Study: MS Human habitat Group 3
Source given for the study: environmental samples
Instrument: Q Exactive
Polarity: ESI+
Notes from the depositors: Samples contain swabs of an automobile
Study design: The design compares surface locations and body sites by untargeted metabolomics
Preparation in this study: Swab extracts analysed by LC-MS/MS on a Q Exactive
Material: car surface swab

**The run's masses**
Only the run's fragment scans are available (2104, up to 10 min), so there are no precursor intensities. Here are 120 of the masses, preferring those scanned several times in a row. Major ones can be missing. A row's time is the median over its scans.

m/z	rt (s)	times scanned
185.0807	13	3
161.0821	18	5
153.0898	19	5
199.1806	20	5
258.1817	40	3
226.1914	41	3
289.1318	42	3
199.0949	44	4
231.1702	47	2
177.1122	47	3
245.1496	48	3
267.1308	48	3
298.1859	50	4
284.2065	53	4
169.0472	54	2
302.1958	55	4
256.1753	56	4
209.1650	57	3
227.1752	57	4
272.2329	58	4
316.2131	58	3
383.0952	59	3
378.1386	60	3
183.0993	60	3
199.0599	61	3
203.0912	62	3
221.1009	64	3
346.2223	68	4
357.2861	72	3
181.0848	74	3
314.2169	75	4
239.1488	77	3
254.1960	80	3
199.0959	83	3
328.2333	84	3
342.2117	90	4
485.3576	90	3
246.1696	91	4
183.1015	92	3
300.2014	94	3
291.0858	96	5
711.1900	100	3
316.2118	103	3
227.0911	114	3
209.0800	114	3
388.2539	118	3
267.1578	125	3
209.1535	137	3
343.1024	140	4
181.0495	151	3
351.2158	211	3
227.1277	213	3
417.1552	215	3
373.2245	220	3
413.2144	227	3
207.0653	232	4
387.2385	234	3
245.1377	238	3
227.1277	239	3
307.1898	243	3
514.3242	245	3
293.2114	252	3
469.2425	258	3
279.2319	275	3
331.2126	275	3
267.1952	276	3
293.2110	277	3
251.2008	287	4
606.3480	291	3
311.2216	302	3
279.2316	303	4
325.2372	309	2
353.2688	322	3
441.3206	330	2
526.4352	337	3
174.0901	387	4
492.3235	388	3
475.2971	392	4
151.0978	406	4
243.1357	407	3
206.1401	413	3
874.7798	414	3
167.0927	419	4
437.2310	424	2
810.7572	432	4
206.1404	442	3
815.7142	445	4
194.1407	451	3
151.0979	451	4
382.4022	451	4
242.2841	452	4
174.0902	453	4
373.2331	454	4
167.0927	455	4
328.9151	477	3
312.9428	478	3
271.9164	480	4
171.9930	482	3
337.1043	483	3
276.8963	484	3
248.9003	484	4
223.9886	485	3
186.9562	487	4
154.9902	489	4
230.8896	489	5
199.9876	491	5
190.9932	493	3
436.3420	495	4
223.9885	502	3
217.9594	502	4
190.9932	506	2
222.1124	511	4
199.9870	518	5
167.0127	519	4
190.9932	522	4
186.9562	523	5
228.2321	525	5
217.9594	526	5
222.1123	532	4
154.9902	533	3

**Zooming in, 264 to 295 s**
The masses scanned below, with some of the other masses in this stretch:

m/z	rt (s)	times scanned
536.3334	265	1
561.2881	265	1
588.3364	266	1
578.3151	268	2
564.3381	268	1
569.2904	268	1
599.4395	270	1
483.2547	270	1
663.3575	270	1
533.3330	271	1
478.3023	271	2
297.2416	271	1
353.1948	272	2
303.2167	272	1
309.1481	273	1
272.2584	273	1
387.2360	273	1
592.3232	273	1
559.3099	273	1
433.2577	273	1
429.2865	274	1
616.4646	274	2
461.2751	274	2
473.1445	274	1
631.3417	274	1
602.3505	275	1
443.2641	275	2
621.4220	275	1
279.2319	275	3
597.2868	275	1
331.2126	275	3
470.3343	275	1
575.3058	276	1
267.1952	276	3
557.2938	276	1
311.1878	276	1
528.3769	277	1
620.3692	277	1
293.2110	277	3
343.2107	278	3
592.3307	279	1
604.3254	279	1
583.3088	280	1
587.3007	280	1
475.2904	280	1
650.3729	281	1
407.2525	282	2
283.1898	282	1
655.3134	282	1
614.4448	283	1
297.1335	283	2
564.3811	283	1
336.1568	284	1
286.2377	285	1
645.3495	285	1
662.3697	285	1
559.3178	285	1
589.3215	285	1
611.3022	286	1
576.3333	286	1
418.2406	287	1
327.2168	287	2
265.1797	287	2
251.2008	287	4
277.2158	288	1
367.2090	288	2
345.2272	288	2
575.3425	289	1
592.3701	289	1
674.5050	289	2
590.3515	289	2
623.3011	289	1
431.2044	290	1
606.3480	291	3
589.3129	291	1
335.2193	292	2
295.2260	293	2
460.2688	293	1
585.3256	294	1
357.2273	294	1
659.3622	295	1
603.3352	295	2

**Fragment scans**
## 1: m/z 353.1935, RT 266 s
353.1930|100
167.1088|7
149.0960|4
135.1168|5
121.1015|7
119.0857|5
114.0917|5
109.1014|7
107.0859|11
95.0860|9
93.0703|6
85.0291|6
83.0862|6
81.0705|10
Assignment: Likely formula C17H30O6 ([M+Na]+, ion C17H30NaO6+). This ion alone may not settle the call.
Assigned peaks: 81.0705 C6H9+ | 83.0862 C6H11+ | 85.0291 C4H5O2+ | 93.0703 C7H9+ | 95.0860 C7H11+ | 107.0859 C8H11+ | 109.1014 C8H13+ | 119.0857 C9H11+ | 121.1015 C9H13+ | 135.1168 C10H15+ | 149.0960 C10H13O+ | 353.1930 precursor

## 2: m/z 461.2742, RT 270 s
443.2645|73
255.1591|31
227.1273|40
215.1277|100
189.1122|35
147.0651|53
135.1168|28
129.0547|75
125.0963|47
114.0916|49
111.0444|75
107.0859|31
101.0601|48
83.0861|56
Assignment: Likely formula C23H40O9 ([M+H]+, ion C23H41O9+).
Assigned peaks: 83.0861 C6H11+ | 101.0601 C5H9O2+ | 107.0859 C8H11+ | 111.0444 C6H7O2+ | 125.0963 C8H13O+ | 129.0547 C6H9O3+ | 135.1168 C10H15+ | 147.0651 C6H11O4+ | 189.1122 C9H17O4+ | 215.1277 C11H19O4+ | 227.1273 C12H19O4+ | 255.1591 C14H23O4+ | 443.2645 C23H39O8+ loss of H2O

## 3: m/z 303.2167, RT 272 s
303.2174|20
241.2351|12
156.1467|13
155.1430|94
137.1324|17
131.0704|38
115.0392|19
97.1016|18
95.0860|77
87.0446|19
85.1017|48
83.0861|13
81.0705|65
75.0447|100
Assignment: Best ion formula, uncertain: C16H31O5+.
Assigned peaks: 75.0447 C3H7O2+ | 81.0705 C6H9+ | 83.0861 C6H11+ | 85.1017 C6H13+ | 87.0446 C4H7O2+ | 95.0860 C7H11+ | 97.1016 C7H13+ | 115.0392 C5H7O3+ | 131.0704 C6H11O3+ | 137.1324 C10H17+ | 155.1430 C10H19O+ | 303.2174 precursor

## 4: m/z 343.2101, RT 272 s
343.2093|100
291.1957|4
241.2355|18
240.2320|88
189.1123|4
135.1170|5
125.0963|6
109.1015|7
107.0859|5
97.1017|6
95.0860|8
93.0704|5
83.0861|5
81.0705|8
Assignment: Small ions: 135.1170 C10H15+, 125.0963 C8H13O+, 109.1015 C8H13+, 107.0859 C8H11+, 97.1017 C7H13+, 95.0860 C7H11+, 93.0704 C7H9+, 83.0861 C6H11+, 81.0705 C6H9+. No confident formula. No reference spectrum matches.

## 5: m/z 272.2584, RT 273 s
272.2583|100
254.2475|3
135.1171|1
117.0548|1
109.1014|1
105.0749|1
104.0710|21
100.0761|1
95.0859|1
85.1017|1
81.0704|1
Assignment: [M+H]+ of C16H33NO2; probably 2-(Dodecyldimethylammonio)acetate, CCCCCCCCCCCC[N+](C)(C)CC(=O)[O-] or a near isomer. Likely class: Carboxylic acids and derivatives.
Assigned peaks: 81.0704 C6H9+ | 85.1017 C6H13+ | 95.0859 C7H11+ | 104.0710 C4H10NO2+ | 254.2475 C16H32NO+ loss of H2O | 272.2583 precursor

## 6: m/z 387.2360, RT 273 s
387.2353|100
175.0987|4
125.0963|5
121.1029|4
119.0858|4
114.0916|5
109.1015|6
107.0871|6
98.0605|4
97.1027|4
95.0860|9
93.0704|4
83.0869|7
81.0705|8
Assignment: Small ions: 125.0963 C8H13O+, 119.0858 C9H11+, 114.0916 C6H12NO+, 109.1015 C8H13+, 98.0605 C5H8NO+, 95.0860 C7H11+, 93.0704 C7H9+, 81.0705 C6H9+. No confident formula. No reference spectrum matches.

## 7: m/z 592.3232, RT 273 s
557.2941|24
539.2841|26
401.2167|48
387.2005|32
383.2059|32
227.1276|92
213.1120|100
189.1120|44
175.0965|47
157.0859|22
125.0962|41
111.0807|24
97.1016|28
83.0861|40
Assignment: Small ions: 111.0807 C7H11O+, 97.1016 C7H13+, 83.0861 C6H11+. No confident formula. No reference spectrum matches.

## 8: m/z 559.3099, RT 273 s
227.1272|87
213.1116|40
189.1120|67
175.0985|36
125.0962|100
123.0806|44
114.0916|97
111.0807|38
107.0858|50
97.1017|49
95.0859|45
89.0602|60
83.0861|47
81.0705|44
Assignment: Small ions: 123.0806 C8H11O+, 114.0916 C6H12NO+, 111.0807 C7H11O+, 107.0858 C8H11+, 97.1017 C7H13+, 95.0859 C7H11+, 89.0602 C4H9O2+, 83.0861 C6H11+, 81.0705 C6H9+. No confident formula. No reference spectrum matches.

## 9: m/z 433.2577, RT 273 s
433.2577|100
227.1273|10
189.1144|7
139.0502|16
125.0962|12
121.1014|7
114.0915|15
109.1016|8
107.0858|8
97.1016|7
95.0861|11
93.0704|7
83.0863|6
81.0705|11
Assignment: Best ion formula, uncertain: C25H37O6+. This ion alone may not settle the call.
Assigned peaks: 81.0705 C6H9+ | 83.0863 C6H11+ | 93.0704 C7H9+ | 95.0861 C7H11+ | 97.1016 C7H13+ | 107.0858 C8H11+ | 109.1016 C8H13+ | 121.1014 C9H13+ | 125.0962 C8H13O+ | 227.1273 C12H19O4+ | 433.2577 precursor

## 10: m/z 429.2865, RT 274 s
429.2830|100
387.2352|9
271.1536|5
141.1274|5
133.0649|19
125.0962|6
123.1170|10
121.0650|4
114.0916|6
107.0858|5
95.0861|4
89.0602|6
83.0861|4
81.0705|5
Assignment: Small ions: 123.1170 C9H15+, 121.0650 C8H9O+, 114.0916 C6H12NO+, 107.0858 C8H11+, 95.0861 C7H11+, 89.0602 C4H9O2+, 83.0861 C6H11+, 81.0705 C6H9+. No confident formula. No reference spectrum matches.

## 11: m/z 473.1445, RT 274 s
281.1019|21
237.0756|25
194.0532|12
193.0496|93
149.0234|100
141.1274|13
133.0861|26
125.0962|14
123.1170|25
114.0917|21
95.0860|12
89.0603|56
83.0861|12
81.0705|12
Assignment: Likely formula C24H24O10 ([M+H]+, ion C24H25O10+). A better scan would help confirm this.
Chance of each structure for C24H24O10 [M+H]+: O=C1OCCOCCOC(=O)c2ccccc2C(=O)OCCOCCOC(=O)c2ccccc21, p=0.31 | O=C1OCCOCCOC(=O)c2ccc(cc2)C(=O)OCCOCCOC(=O)c2ccc1cc2, p=0.07 | none of these, p=0.62
Assigned peaks: 81.0705 C6H9+ | 83.0861 C6H11+ | 89.0603 C4H9O2+ | 95.0860 C7H11+ | 123.1170 C9H15+ | 125.0962 C8H13O+ | 141.1274 C9H17O+ | 149.0234 C8H5O3+ | 193.0496 C10H9O4+ | 237.0756 C12H13O5+ | 281.1019 C14H17O6+

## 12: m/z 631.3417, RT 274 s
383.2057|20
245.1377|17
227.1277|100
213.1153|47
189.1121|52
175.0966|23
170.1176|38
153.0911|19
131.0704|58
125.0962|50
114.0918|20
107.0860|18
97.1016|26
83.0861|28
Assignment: Small ions: 114.0918 C6H12NO+, 107.0860 C8H11+, 97.1016 C7H13+, 83.0861 C6H11+. No confident formula. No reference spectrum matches.

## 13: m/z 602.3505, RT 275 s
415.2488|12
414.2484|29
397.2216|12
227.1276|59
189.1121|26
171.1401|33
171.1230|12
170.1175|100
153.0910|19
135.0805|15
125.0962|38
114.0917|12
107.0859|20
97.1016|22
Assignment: Best ion formula, uncertain: C30H52NO11+.
Assigned peaks: 97.1016 C7H13+ | 107.0859 C8H11+ | 114.0917 C6H12NO+ | 125.0962 C8H13O+ | 135.0805 C9H11O+ | 153.0910 C9H13O2+ | 170.1175 C9H16NO2+ | 189.1121 C9H17O4+ | 227.1276 C12H19O4+ | 397.2216 C21H33O7+ | 414.2484 C21H36NO7+

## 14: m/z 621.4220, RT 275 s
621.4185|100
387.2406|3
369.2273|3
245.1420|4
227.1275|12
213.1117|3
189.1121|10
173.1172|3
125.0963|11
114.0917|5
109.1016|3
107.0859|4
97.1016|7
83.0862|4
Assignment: Small ions: 125.0963 C8H13O+, 114.0917 C6H12NO+, 109.1016 C8H13+, 107.0859 C8H11+, 97.1016 C7H13+, 83.0862 C6H11+. Candidate ion formulas, none certain: C33H57N4O7+, score 0.16. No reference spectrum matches.

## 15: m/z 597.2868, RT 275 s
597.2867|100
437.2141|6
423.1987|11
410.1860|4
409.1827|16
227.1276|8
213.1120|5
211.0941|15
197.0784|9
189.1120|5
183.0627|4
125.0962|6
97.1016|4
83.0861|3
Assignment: Best ion formula, uncertain: C28H46NaO12+.
Assigned peaks: 83.0861 C6H11+ | 97.1016 C7H13+ | 125.0962 C8H13O+ | 183.0627 C7H12NaO4+ | 189.1120 C9H17O4+ | 197.0784 C8H14NaO4+ | 211.0941 C9H16NaO4+ | 213.1120 C11H17O4+ | 227.1276 C12H19O4+ | 409.1827 C19H30NaO8+ | 423.1987 C20H32NaO8+ | 437.2141 C21H34NaO8+ | 597.2867 precursor

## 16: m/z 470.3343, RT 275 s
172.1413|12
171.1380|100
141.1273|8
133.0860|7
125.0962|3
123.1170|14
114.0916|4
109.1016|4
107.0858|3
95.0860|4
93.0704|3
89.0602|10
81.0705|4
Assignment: Tentatively CCCCCCCC(=O)OCCOCCOCCOCCOCCOCCOCCO (C22H44O9, [M+NH4]+). Likely class: Fatty Acyls.
Chance of each structure for C22H44O9 [M+NH4]+: CCCCCCCC(=O)OCCOCCOCCOCCOCCOCCOCCO, p=0.68 | none of these, p=0.32
Assigned peaks: 81.0705 C6H9+ | 89.0602 C4H9O2+ | 123.1170 C9H15+ | 141.1273 C9H17O+ | 171.1380 C10H19O2+

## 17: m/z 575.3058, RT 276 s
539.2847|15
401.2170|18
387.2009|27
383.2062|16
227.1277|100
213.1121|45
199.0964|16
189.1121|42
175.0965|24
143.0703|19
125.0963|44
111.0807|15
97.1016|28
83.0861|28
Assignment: Best ion formula, uncertain: C28H47O12+.
Assigned peaks: 83.0861 C6H11+ | 97.1016 C7H13+ | 111.0807 C7H11O+ | 125.0963 C8H13O+ | 143.0703 C7H11O3+ | 175.0965 C8H15O4+ | 189.1121 C9H17O4+ | 199.0964 C10H15O4+ | 213.1121 C11H17O4+ | 227.1277 C12H19O4+ | 383.2062 C20H31O7+ | 387.2009 C19H31O8+ | 401.2170 C20H33O8+ | 539.2847 C28H43O10+ loss of 2 H2O

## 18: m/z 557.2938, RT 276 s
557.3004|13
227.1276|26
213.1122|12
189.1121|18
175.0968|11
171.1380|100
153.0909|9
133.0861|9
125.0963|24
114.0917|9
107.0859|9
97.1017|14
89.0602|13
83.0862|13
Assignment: Best ion formula, uncertain: C28H45O11+. This ion alone may not settle the call.
Assigned peaks: 83.0862 C6H11+ | 89.0602 C4H9O2+ | 97.1017 C7H13+ | 107.0859 C8H11+ | 125.0963 C8H13O+ | 153.0909 C9H13O2+ | 171.1380 C10H19O2+ | 175.0968 C8H15O4+ | 189.1121 C9H17O4+ | 213.1122 C11H17O4+ | 227.1276 C12H19O4+ | 557.3004 precursor

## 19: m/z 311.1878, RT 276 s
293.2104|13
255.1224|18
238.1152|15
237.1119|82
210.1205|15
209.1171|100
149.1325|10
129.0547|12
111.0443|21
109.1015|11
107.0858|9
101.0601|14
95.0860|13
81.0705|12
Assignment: Small ions: 149.1325 C11H17+, 111.0443 C6H7O2+, 109.1015 C8H13+, 107.0858 C8H11+, 101.0601 C5H9O2+, 95.0860 C7H11+, 81.0705 C6H9+. No confident formula. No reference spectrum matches.

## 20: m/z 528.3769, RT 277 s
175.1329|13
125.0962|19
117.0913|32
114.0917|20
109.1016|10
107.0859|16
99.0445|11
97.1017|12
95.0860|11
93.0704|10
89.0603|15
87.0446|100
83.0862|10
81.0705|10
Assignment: Small ions: 117.0913 C6H13O2+, 114.0917 C6H12NO+, 109.1016 C8H13+, 107.0859 C8H11+, 99.0445 C5H7O2+, 97.1017 C7H13+, 95.0860 C7H11+, 93.0704 C7H9+, 89.0603 C4H9O2+, 87.0446 C4H7O2+, 83.0862 C6H11+, 81.0705 C6H9+. No confident formula. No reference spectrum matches.

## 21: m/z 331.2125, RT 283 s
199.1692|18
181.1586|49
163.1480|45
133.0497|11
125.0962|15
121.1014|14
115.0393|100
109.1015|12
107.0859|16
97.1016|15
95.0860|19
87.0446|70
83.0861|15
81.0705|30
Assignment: This mass peaks at the same time as that of scan 1, and the two masses fit one molecule, C17H30O6, as [M+Na]+ there and [M+H]+ here. That would make the ion C17H31O6+.
Assigned peaks: 81.0705 C6H9+ | 83.0861 C6H11+ | 87.0446 C4H7O2+ | 95.0860 C7H11+ | 97.1016 C7H13+ | 107.0859 C8H11+ | 109.1015 C8H13+ | 115.0393 C5H7O3+ | 121.1014 C9H13+ | 125.0962 C8H13O+ | 133.0497 C5H9O4+ | 163.1480 C12H19+ | 181.1586 C12H21O+ | 199.1692 C12H23O2+

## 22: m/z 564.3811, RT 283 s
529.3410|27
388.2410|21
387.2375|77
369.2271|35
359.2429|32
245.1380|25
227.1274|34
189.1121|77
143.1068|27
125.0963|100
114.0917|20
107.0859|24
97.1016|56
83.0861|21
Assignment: Small ions: 125.0963 C8H13O+, 114.0917 C6H12NO+, 107.0859 C8H11+, 97.1016 C7H13+, 83.0861 C6H11+. No confident formula. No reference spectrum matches.

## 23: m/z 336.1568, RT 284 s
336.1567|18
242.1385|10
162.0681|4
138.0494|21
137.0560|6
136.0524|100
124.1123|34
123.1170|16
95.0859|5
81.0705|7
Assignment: Small ions: 124.1123 C8H14N+, 123.1170 C9H15+, 95.0859 C7H11+, 81.0705 C6H9+. Candidate ion formulas, none certain: C14H27NO6P+, score 0.43. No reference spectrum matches.

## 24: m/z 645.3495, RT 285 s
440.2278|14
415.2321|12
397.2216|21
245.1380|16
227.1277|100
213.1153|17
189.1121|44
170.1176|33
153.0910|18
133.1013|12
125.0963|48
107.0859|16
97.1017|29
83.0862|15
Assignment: Small ions: 125.0963 C8H13O+, 107.0859 C8H11+, 97.1017 C7H13+, 83.0862 C6H11+. No confident formula. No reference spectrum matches.

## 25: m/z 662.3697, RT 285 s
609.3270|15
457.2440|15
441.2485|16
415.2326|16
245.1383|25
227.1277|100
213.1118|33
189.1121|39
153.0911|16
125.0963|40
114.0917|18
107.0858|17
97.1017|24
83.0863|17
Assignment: Small ions: 125.0963 C8H13O+, 114.0917 C6H12NO+, 107.0858 C8H11+, 97.1017 C7H13+, 83.0863 C6H11+. No confident formula. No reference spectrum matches.

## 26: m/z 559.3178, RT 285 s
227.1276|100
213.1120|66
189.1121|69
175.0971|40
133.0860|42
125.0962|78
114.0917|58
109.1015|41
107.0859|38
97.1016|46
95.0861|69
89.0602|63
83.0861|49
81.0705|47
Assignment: Small ions: 114.0917 C6H12NO+, 109.1015 C8H13+, 107.0859 C8H11+, 97.1016 C7H13+, 95.0861 C7H11+, 89.0602 C4H9O2+, 83.0861 C6H11+, 81.0705 C6H9+. No confident formula. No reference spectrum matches.

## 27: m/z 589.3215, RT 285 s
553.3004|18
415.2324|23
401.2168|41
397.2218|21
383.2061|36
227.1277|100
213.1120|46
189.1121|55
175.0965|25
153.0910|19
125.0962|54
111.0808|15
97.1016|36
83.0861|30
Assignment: Best ion formula, uncertain: C29H49O12+.
Assigned peaks: 83.0861 C6H11+ | 97.1016 C7H13+ | 111.0808 C7H11O+ | 125.0962 C8H13O+ | 153.0910 C9H13O2+ | 175.0965 C8H15O4+ | 189.1121 C9H17O4+ | 213.1120 C11H17O4+ | 227.1277 C12H19O4+ | 383.2061 C20H31O7+ | 397.2218 C21H33O7+ | 401.2168 C20H33O8+ | 415.2324 C21H35O8+ | 553.3004 C29H45O10+ loss of 2 H2O

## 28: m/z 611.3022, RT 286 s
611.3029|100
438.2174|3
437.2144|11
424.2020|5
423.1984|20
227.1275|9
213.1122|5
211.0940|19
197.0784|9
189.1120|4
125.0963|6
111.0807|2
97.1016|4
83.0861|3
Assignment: Best ion formula, uncertain: C29H48NaO12+.
Assigned peaks: 83.0861 C6H11+ | 97.1016 C7H13+ | 111.0807 C7H11O+ | 125.0963 C8H13O+ | 189.1120 C9H17O4+ | 197.0784 C8H14NaO4+ | 211.0940 C9H16NaO4+ | 213.1122 C11H17O4+ | 227.1275 C12H19O4+ | 423.1984 C20H32NaO8+ | 437.2144 C21H34NaO8+ | 611.3029 precursor

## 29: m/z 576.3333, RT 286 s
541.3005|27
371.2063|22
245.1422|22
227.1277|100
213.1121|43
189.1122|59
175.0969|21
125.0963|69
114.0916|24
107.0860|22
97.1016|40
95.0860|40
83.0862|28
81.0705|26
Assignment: Small ions: 125.0963 C8H13O+, 114.0916 C6H12NO+, 107.0860 C8H11+, 97.1016 C7H13+, 95.0860 C7H11+, 83.0862 C6H11+, 81.0705 C6H9+. No confident formula. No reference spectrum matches.

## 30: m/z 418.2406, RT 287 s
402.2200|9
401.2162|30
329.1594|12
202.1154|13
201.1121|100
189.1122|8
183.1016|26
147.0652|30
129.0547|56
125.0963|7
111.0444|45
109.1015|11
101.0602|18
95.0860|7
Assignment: Mass differences fit NH3 to 401.2162. Small ions: 125.0963 C8H13O+, 111.0444 C6H7O2+, 109.1015 C8H13+, 101.0602 C5H9O2+, 95.0860 C7H11+. Candidate ion formulas, none certain: C18H37NNaO8+, score 0.37. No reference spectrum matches.

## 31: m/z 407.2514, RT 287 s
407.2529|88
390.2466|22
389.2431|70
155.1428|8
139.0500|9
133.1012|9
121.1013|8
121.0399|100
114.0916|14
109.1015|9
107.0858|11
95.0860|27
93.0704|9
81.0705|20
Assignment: Best ion formula, uncertain: C22H35N2O5+. A better scan would help confirm this.
Chance of each structure for C22H34N2O5 [M+H]+: O=C(O)CCCCCCCCCCCCCCC(=O)Nc1ncccc1C(=O)O (in silico), p=0.11 | none of these, p=0.89
Assigned peaks: 81.0705 C6H9+ | 93.0704 C7H9+ | 95.0860 C7H11+ | 107.0858 C8H11+ | 109.1015 C8H13+ | 114.0916 C6H12NO+ | 121.0399 C6H5N2O+ | 121.1013 C9H13+ | 139.0500 C6H7N2O2+ | 155.1428 C10H19O+ | 389.2431 C22H33N2O4+ loss of H2O | 407.2529 precursor

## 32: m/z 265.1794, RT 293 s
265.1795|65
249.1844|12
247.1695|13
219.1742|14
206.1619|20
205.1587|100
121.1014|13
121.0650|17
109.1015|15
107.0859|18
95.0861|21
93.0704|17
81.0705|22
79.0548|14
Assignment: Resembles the [M+H-H2O]+ spectrum of 2-(6-hydroxy-6-methyloctyl)-2H-furan-5-one (CCC(C)(O)CCCCCC1C=CC(=O)O1, m/z 209.1536); the precursor differs by +C3H4O. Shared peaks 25, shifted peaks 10. That gives C16H25O3+. Treat the relationship as a lead only.
Assigned peaks: 79.0548 C6H7+ | 81.0705 C6H9+ | 93.0704 C7H9+ | 95.0861 C7H11+ | 107.0859 C8H11+ | 109.1015 C8H13+ | 121.0650 C8H9O+ | 121.1014 C9H13+ | 205.1587 C14H21O+ loss of C2H4O2 | 219.1742 C15H23O+ loss of CH2O2 | 247.1695 C16H23O2+ loss of H2O | 265.1795 precursor

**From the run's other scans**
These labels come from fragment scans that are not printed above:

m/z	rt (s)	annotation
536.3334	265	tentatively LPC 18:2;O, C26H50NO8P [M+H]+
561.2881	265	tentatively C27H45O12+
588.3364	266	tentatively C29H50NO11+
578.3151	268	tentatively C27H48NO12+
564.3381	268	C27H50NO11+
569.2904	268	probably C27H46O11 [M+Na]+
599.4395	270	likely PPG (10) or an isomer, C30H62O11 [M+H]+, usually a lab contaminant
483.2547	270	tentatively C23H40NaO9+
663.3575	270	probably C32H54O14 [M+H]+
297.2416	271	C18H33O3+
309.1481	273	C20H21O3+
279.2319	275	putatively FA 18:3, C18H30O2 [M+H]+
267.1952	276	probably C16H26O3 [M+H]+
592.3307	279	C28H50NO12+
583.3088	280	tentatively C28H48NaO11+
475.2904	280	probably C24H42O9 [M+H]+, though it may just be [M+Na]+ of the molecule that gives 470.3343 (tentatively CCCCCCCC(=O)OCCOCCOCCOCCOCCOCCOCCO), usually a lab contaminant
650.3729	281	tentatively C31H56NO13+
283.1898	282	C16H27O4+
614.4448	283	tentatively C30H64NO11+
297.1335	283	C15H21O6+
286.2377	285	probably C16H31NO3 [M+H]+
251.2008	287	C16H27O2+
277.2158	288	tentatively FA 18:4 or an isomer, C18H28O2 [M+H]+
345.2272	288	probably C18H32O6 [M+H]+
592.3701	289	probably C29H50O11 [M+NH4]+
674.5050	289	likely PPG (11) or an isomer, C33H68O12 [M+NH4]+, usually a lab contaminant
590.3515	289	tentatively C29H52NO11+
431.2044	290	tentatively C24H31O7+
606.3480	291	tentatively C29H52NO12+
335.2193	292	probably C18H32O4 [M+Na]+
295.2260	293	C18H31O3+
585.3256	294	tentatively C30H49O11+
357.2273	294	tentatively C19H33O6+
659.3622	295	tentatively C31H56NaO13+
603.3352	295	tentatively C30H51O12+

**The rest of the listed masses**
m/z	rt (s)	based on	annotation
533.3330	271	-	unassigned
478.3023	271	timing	probably [M+NH4]+ of the molecule that gives 461.2751 (C23H40O9)
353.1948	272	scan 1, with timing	probably [M+Na]+ of the molecule that gives 331.2126 (C17H30O6)
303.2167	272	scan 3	tentatively C16H31O5+
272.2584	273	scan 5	likely 2-(Dodecyldimethylammonio)acetate or an isomer, C16H33NO2 [M+H]+, usually a lab contaminant
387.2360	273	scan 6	unassigned
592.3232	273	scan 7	unassigned
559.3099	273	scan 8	unassigned
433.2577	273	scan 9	tentatively C25H37O6+
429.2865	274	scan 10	unassigned
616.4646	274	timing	probably [M+NH4]+ of the molecule that gives 599.4395 (likely PPG (10) or an isomer), usually a lab contaminant
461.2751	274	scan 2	probably C23H40O9 [M+H]+
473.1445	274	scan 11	probably C24H24O10 [M+H]+
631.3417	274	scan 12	unassigned
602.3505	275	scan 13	tentatively C30H52NO11+
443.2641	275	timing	probably [M+H-H2O]+ of the molecule that gives 461.2751 (C23H40O9)
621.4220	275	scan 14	unassigned
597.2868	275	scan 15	tentatively C28H46NaO12+
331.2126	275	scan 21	probably C17H30O6 [M+H]+
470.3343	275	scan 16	tentatively CCCCCCCC(=O)OCCOCCOCCOCCOCCOCCOCCO, C22H44O9 [M+NH4]+, usually a lab contaminant
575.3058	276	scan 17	tentatively C28H47O12+
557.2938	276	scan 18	tentatively C28H45O11+
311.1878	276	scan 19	unassigned
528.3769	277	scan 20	unassigned
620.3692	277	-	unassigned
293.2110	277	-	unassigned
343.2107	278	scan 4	unassigned
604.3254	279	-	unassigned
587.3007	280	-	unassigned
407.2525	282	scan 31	tentatively C22H35N2O5+
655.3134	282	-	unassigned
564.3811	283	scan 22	unassigned
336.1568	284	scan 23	unassigned
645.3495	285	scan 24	unassigned
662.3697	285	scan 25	unassigned
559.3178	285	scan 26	unassigned
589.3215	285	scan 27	tentatively C29H49O12+
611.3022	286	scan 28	tentatively C29H48NaO12+
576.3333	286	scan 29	unassigned
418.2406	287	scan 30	unassigned
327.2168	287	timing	probably [M+H-H2O]+ of the molecule that gives 345.2272 (C18H32O6)
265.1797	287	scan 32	C16H25O3+
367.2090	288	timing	probably [M+Na]+ of the molecule that gives 345.2272 (C18H32O6)
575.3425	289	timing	probably [M+H]+ of the molecule that gives 592.3701 (C29H50O11)
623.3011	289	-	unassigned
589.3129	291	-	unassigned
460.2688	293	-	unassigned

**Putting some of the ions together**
- At 270 s, 2 masses probably come from one molecule, likely PPG (10) or an isomer (C30H62O11), usually a lab contaminant: 599.4395 [M+H]+ and 616.4646 [M+NH4]+.
- At 274 s, 3 masses probably come from one molecule, C23H40O9: 461.2751 [M+H]+, 478.3023 [M+NH4]+ and 443.2641 [M+H-H2O]+.
- At 275 s, 2 masses probably come from one molecule, C17H30O6: 331.2126 [M+H]+ and 353.1948 [M+Na]+.
- At 288 s, 3 masses probably come from one molecule, C18H32O6: 345.2272 [M+H]+, 367.2090 [M+Na]+ and 327.2168 [M+H-H2O]+.
- At 289 s, 2 masses probably come from one molecule, C29H50O11: 592.3701 [M+NH4]+ and 575.3425 [M+H]+.